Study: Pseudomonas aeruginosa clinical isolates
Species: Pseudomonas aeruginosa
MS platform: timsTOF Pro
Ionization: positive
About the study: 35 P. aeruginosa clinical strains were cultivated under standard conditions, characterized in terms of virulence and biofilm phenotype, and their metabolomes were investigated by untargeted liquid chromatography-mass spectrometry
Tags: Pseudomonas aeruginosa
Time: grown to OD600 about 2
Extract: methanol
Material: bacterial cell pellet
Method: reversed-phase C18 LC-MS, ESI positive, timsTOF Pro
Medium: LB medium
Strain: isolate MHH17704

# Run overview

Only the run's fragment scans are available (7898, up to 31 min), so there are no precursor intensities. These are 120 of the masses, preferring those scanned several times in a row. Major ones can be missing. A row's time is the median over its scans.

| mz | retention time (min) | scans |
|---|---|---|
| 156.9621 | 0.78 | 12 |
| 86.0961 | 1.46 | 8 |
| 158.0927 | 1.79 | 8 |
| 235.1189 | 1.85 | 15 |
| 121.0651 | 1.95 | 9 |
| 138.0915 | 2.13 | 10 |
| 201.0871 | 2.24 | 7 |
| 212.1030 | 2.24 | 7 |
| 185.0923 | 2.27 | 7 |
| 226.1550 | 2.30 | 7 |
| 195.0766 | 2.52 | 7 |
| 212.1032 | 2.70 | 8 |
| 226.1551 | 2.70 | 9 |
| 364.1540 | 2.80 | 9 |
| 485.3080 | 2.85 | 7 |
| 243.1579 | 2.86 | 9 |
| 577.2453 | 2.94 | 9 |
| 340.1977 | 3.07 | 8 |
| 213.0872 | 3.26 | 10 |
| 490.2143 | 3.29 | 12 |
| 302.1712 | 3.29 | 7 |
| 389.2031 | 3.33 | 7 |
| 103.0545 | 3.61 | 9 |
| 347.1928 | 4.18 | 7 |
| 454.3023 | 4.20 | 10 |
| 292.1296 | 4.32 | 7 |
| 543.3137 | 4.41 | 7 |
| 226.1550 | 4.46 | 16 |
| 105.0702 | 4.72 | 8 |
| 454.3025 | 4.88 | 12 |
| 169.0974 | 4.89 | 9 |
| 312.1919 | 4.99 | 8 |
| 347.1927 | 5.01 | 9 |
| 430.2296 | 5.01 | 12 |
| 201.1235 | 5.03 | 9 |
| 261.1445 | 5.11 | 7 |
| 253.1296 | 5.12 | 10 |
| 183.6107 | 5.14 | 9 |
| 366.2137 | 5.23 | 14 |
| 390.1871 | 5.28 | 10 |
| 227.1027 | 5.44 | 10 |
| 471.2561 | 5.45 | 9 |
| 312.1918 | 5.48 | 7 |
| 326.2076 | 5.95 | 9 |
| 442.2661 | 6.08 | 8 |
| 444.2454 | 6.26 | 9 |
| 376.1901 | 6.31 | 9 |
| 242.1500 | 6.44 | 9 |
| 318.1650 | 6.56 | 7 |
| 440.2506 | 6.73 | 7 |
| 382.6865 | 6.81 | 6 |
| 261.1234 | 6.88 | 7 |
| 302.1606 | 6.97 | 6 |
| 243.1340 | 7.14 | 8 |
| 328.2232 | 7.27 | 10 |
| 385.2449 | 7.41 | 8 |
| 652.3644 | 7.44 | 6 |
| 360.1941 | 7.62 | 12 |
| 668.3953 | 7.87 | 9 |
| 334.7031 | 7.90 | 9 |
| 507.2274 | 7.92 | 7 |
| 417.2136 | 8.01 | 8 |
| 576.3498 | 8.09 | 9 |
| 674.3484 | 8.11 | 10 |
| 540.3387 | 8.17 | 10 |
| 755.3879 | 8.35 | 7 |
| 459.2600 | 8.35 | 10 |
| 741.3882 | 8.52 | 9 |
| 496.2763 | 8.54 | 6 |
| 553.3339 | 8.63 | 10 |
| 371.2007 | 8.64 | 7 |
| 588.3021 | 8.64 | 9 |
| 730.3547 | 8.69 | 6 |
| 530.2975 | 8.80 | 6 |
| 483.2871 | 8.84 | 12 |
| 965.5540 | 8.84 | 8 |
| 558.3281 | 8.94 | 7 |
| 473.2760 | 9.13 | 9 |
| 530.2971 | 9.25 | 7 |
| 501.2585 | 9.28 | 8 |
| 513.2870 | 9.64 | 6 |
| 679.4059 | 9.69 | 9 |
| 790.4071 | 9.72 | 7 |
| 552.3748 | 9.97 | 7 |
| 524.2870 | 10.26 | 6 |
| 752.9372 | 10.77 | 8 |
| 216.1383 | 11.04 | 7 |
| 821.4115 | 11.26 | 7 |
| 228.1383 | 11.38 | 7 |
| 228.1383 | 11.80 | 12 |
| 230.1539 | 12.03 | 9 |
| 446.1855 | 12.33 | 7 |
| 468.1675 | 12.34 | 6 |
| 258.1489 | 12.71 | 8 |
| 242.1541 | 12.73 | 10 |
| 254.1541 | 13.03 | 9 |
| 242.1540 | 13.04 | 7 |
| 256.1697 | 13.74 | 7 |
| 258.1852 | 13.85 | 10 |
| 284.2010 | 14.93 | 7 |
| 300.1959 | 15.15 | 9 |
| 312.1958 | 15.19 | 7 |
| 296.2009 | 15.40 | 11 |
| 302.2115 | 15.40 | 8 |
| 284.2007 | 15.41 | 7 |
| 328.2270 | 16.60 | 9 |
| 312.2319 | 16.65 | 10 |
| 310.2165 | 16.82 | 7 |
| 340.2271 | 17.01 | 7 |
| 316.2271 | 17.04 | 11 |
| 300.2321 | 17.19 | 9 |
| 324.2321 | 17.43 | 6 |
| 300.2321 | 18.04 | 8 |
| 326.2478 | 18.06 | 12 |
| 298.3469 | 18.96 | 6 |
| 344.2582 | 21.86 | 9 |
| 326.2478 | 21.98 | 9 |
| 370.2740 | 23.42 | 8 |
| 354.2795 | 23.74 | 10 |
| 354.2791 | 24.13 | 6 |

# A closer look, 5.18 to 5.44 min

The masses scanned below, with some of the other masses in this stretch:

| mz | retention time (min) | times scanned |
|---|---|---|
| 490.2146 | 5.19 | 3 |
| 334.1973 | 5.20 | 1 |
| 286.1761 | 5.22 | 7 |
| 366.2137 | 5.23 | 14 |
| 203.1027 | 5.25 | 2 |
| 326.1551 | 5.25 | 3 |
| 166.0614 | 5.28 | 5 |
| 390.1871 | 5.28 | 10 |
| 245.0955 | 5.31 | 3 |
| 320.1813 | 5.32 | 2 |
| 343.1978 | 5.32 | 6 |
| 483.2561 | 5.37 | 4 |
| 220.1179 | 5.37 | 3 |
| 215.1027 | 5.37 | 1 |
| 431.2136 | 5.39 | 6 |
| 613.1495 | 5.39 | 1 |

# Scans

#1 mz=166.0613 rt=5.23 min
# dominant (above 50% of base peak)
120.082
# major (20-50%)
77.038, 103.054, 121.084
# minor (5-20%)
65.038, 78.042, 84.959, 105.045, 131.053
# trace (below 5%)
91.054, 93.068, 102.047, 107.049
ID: By mass alone: 105.045 C6H5N2+, 103.054 C8H7+, 77.038 C6H5+.

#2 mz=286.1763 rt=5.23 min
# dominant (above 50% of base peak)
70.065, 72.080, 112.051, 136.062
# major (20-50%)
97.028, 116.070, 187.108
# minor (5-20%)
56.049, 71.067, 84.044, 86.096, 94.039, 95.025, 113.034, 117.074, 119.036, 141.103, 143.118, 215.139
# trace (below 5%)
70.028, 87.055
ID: Likely formula C13H23N3O4 ([M+H]+, ion C13H24N3O4+).
Assigned peaks: 56.049 = C3H6N+; 70.028 = C3H4NO+; 70.065 = C4H8N+; 84.044 = C4H6NO+; 86.096 = C5H12N+; 87.055 = C3H7N2O+; 97.028 = C5H5O2+; 112.051 = C4H6N3O+; 113.034 = C4H5N2O2+; 116.070 = C5H10NO2+; 119.036 = C7H5NO+•; 141.103 = C7H13N2O+; 143.118 = C7H15N2O+; 187.108 = C8H15N2O3+ (loss of C5H9NO); 215.139 = C10H19N2O3+ (loss of C3H5NO)

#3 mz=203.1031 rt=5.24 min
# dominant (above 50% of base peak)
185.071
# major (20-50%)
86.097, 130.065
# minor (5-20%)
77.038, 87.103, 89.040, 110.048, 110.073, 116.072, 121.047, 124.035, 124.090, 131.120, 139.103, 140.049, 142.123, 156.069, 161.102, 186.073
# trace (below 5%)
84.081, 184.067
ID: Ion formula C8H15N2O4+; adduct and structure open. Possibly formed in the source. Much of the strong signal is not assigned to this ion.

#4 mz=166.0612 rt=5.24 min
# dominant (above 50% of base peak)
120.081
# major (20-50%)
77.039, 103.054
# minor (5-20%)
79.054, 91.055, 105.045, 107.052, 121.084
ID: By mass alone: 105.045 C6H5N2+, 103.054 C8H7+, 77.039 C6H5+.

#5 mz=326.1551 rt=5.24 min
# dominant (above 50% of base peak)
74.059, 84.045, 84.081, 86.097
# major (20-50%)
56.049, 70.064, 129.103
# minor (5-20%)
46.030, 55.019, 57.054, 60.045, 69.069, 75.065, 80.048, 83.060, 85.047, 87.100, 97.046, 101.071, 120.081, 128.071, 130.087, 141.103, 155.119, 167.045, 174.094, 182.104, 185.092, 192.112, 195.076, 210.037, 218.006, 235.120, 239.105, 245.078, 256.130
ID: Candidate ion formulas, none certain: C11H24N3O8+, score 0.11. By mass alone: 141.103 C7H13N2O+, 130.087 C6H12NO2+, 129.103 C6H13N2O+, 128.071 C6H10NO2+, 120.081 C8H10N+, 101.071 C4H9N2O+, 86.097 C5H12N+, 84.081 C5H10N+, 84.045 C4H6NO+, 60.045 C2H6NO+, 56.049 C3H6N+. Commonly read as 86.097 (leucine or isoleucine immonium), 84.081 (lysine or pipecolate immonium), 84.045 (glutamate or glutamine fragment), though other structures fit.

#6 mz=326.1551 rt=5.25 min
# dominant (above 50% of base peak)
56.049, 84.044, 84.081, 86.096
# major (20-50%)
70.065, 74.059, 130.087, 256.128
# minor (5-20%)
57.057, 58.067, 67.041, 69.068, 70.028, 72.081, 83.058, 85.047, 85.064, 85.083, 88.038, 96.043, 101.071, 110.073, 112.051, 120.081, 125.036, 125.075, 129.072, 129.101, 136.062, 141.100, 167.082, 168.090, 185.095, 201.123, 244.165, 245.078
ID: By mass alone: 167.082 C8H11N2O2+, 120.081 C8H10N+, 101.071 C4H9N2O+, 84.081 C5H10N+, 84.044 C4H6NO+, 72.081 C4H10N+, 70.065 C4H8N+. Commonly read as 120.081 (phenylalanine immonium), 84.081 (lysine or pipecolate immonium), 84.044 (glutamate or glutamine fragment), though other structures fit.

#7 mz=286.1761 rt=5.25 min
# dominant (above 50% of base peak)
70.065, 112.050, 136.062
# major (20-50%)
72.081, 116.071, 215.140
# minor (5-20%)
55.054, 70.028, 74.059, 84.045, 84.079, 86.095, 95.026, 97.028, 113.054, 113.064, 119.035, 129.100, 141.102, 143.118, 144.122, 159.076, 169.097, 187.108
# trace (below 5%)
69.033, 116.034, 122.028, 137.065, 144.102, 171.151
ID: Likely formula C13H23N3O4 ([M+H]+, ion C13H24N3O4+).
Assigned peaks: 55.054 = C4H7+; 69.033 = C4H5O+; 70.028 = C3H4NO+; 70.065 = C4H8N+; 72.081 = C4H10N+; 74.059 = C3H8NO+; 84.045 = C4H6NO+; 97.028 = C5H5O2+; 112.050 = C4H6N3O+; 116.034 = C4H6NO3+; 116.071 = C5H10NO2+; 141.102 = C7H13N2O+; 143.118 = C7H15N2O+; 144.102 = C7H14NO2+; 159.076 = C6H11N2O3+; 169.097 = C8H13N2O2+; 187.108 = C8H15N2O3+ (loss of C5H9NO); 215.140 = C10H19N2O3+ (loss of C3H5NO)

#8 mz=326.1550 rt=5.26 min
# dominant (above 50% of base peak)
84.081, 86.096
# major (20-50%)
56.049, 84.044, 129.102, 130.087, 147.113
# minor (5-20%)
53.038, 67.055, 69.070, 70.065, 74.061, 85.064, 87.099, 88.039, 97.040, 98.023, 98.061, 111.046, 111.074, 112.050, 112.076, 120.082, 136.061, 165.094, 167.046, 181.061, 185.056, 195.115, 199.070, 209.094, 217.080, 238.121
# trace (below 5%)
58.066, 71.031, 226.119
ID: By mass alone: 147.113 C6H15N2O2+, 129.102 C6H13N2O+, 112.076 C6H10NO+, 97.040 C4H5N2O+, 88.039 C3H6NO2+, 84.081 C5H10N+, 84.044 C4H6NO+, 70.065 C4H8N+, 69.070 C5H9+, 67.055 C5H7+, 56.049 C3H6N+, 53.038 C4H5+. Commonly read as 84.081 (lysine or pipecolate immonium), 84.044 (glutamate or glutamine fragment), though other structures fit.

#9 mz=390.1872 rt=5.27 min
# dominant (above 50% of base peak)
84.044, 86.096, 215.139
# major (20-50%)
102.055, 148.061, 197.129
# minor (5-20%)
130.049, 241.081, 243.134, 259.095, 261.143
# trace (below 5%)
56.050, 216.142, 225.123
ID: [M+H]+ of C16H27N3O8; a weak lead is Glu-Leu-Glu, CC(C)CC(NC(=O)C(N)CCC(=O)O)C(=O)NC(CCC(=O)O)C(=O)O or something close to it. Class: Polypeptides.
Assigned peaks: 56.050 = C3H6N+; 84.044 = C4H6NO+; 86.096 = C5H12N+; 102.055 = C4H8NO2+; 130.049 = C5H8NO3+; 148.061 = C5H10NO4+; 197.129 = C10H17N2O2+; 215.139 = C10H19N2O3+; 225.123 = C11H17N2O3+; 243.134 = C11H19N2O4+; 259.095 = C13H13N3O3+•

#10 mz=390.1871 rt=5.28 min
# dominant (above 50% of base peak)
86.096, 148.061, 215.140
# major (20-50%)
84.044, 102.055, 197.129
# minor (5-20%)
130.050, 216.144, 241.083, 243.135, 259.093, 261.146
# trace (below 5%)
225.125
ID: [M+H]+ of C16H27N3O8; a weak lead is Glu-Leu-Glu, CC(C)CC(NC(=O)C(N)CCC(=O)O)C(=O)NC(CCC(=O)O)C(=O)O or something close to it. Class: Polypeptides.
Assigned peaks: 84.044 = C4H6NO+; 86.096 = C5H12N+; 102.055 = C4H8NO2+; 130.050 = C5H8NO3+; 148.061 = C5H10NO4+; 197.129 = C10H17N2O2+; 215.140 = C10H19N2O3+; 241.083 = C10H13N2O5+; 243.135 = C11H19N2O4+; 259.093 = C10H15N2O6+; 261.146 = C11H21N2O5+

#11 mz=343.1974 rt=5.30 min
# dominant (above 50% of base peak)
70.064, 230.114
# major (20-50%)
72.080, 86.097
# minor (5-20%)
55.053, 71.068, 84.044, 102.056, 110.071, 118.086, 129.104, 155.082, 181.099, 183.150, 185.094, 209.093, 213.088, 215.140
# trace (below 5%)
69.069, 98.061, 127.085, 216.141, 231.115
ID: Likely formula C15H26N4O5 ([M+H]+, ion C15H27N4O5+).
Assigned peaks: 69.069 = C5H9+; 70.064 = C4H8N+; 72.080 = C4H10N+; 84.044 = C4H6NO+; 86.097 = C5H12N+; 98.061 = C5H8NO+; 102.056 = C4H8NO2+; 110.071 = C5H8N3+; 118.086 = C5H12NO2+; 155.082 = C7H11N2O2+; 183.150 = C10H19N2O+; 209.093 = C10H13N2O3+; 213.088 = C9H13N2O4+; 215.140 = C10H19N2O3+; 230.114 = C9H16N3O4+

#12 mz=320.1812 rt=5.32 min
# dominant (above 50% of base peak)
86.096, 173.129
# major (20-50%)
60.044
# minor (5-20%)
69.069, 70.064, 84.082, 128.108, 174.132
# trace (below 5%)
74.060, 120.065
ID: Likely formula C13H25N3O6 ([M+H]+, ion C13H26N3O6+).
Assigned peaks: 60.044 = C2H6NO+; 69.069 = C5H9+; 74.060 = C3H8NO+; 84.082 = C5H10N+; 86.096 = C5H12N+; 120.065 = C4H10NO3+; 173.129 = C8H17N2O2+

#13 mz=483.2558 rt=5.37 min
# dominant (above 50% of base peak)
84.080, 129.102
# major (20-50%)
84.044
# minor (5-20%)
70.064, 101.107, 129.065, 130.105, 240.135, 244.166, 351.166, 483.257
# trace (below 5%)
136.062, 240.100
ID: Likely formula C21H34N6O7 ([M+H]+, ion C21H35N6O7+).
Assigned peaks: 84.044 = C4H6NO+; 84.080 = C5H10N+; 101.107 = C5H13N2+; 129.065 = C5H9N2O2+; 129.102 = C6H13N2O+; 136.062 = C5H6N5+; 240.135 = C11H18N3O3+; 244.166 = C11H22N3O3+; 351.166 = C16H23N4O5+; 483.257 = precursor
Candidates for C21H34N6O7 [M+H]+, with the chance of each: NCCCCC(NC(=O)C(CCC(N)=O)NC(=O)C1CCC(=O)N1)C(=O)N1CCCC1C(=O)O (in silico) 0.20; not listed 0.80

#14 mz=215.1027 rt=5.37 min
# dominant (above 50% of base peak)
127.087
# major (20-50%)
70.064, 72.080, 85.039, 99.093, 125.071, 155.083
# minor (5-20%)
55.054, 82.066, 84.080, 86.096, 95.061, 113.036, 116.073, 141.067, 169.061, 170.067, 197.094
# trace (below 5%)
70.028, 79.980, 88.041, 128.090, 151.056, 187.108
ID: Likely formula C9H14N2O4 ([M+H]+, ion C9H15N2O4+). Class: Carboxylic acids and derivatives.
Assigned peaks: 55.054 = C4H7+; 70.028 = C3H4NO+; 72.080 = C4H10N+; 82.066 = C5H8N+; 84.080 = C5H10N+; 85.039 = C3H5N2O+; 86.096 = C5H12N+; 95.061 = C5H7N2+; 113.036 = C4H5N2O2+; 125.071 = C6H9N2O+ (loss of C3H6O3); 127.087 = C6H11N2O+ (loss of C3H4O3); 141.067 = C6H9N2O2+ (loss of C3H6O2); 169.061 = C7H9N2O3+ (loss of C2H6O); 187.108 = C8H15N2O3+ (loss of CO)

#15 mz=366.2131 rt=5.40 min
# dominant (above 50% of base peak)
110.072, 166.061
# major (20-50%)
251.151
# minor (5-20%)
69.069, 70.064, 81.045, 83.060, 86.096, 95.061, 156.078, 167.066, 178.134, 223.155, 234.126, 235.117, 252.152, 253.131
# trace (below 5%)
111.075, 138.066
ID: [M+H]+ of C17H27N5O4; a weak lead is CC(C)CC(N)C(=O)NC(Cc1cnc[nH]1)C(=O)N1CCCC1C(=O)O or something close to it.
Assigned peaks: 69.069 = C5H9+; 70.064 = C4H8N+; 81.045 = C4H5N2+; 83.060 = C4H7N2+; 86.096 = C5H12N+; 95.061 = C5H7N2+; 110.072 = C5H8N3+; 138.066 = C6H8N3O+; 156.078 = C6H10N3O2+; 166.061 = C7H8N3O2+; 178.134 = C10H16N3+; 223.155 = C11H19N4O+; 234.126 = C14H18O3+•; 251.151 = C12H19N4O2+
Candidates for C17H27N5O4 [M+H]+, with the chance of each: CC(C)CC(N)C(=O)NC(Cc1cnc[nH]1)C(=O)N1CCCC1C(=O)O 0.39; CCC(C)C(N)C(=O)NC(Cc1cnc[nH]1)C(=O)N1CCCC1C(=O)O 0.17; not listed 0.44

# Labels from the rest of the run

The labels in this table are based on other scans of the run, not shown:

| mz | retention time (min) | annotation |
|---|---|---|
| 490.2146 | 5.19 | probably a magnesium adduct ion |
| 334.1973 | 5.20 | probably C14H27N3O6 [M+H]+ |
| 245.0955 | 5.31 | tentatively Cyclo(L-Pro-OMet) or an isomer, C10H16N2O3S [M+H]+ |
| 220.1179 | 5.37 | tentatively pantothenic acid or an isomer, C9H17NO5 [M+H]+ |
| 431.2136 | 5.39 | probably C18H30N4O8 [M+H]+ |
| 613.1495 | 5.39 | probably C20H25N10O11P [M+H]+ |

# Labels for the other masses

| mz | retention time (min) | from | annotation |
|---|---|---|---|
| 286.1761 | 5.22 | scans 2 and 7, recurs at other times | probably C13H23N3O4 [M+H]+ (perhaps background, or a peak's tail) |
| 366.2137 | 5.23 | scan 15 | tentatively CC(C)CC(N)C(=O)NC(Cc1cnc[nH]1)C(=O)N1CCCC1C(=O)O or an isomer, C17H27N5O4 [M+H]+ |
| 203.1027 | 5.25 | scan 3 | probably C8H15N2O4+ (the spectrum may be mixed) |
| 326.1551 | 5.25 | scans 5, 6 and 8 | unknown |
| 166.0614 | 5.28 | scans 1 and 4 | unknown |
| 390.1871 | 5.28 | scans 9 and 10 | tentatively Glu-Leu-Glu or an isomer, C16H27N3O8 [M+H]+ |
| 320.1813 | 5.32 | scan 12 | probably C13H25N3O6 [M+H]+ |
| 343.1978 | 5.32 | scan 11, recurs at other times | probably C15H26N4O5 [M+H]+ (perhaps background, or a peak's tail) |
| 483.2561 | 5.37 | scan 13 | probably C21H34N6O7 [M+H]+ |
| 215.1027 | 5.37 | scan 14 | probably C9H14N2O4 [M+H]+ |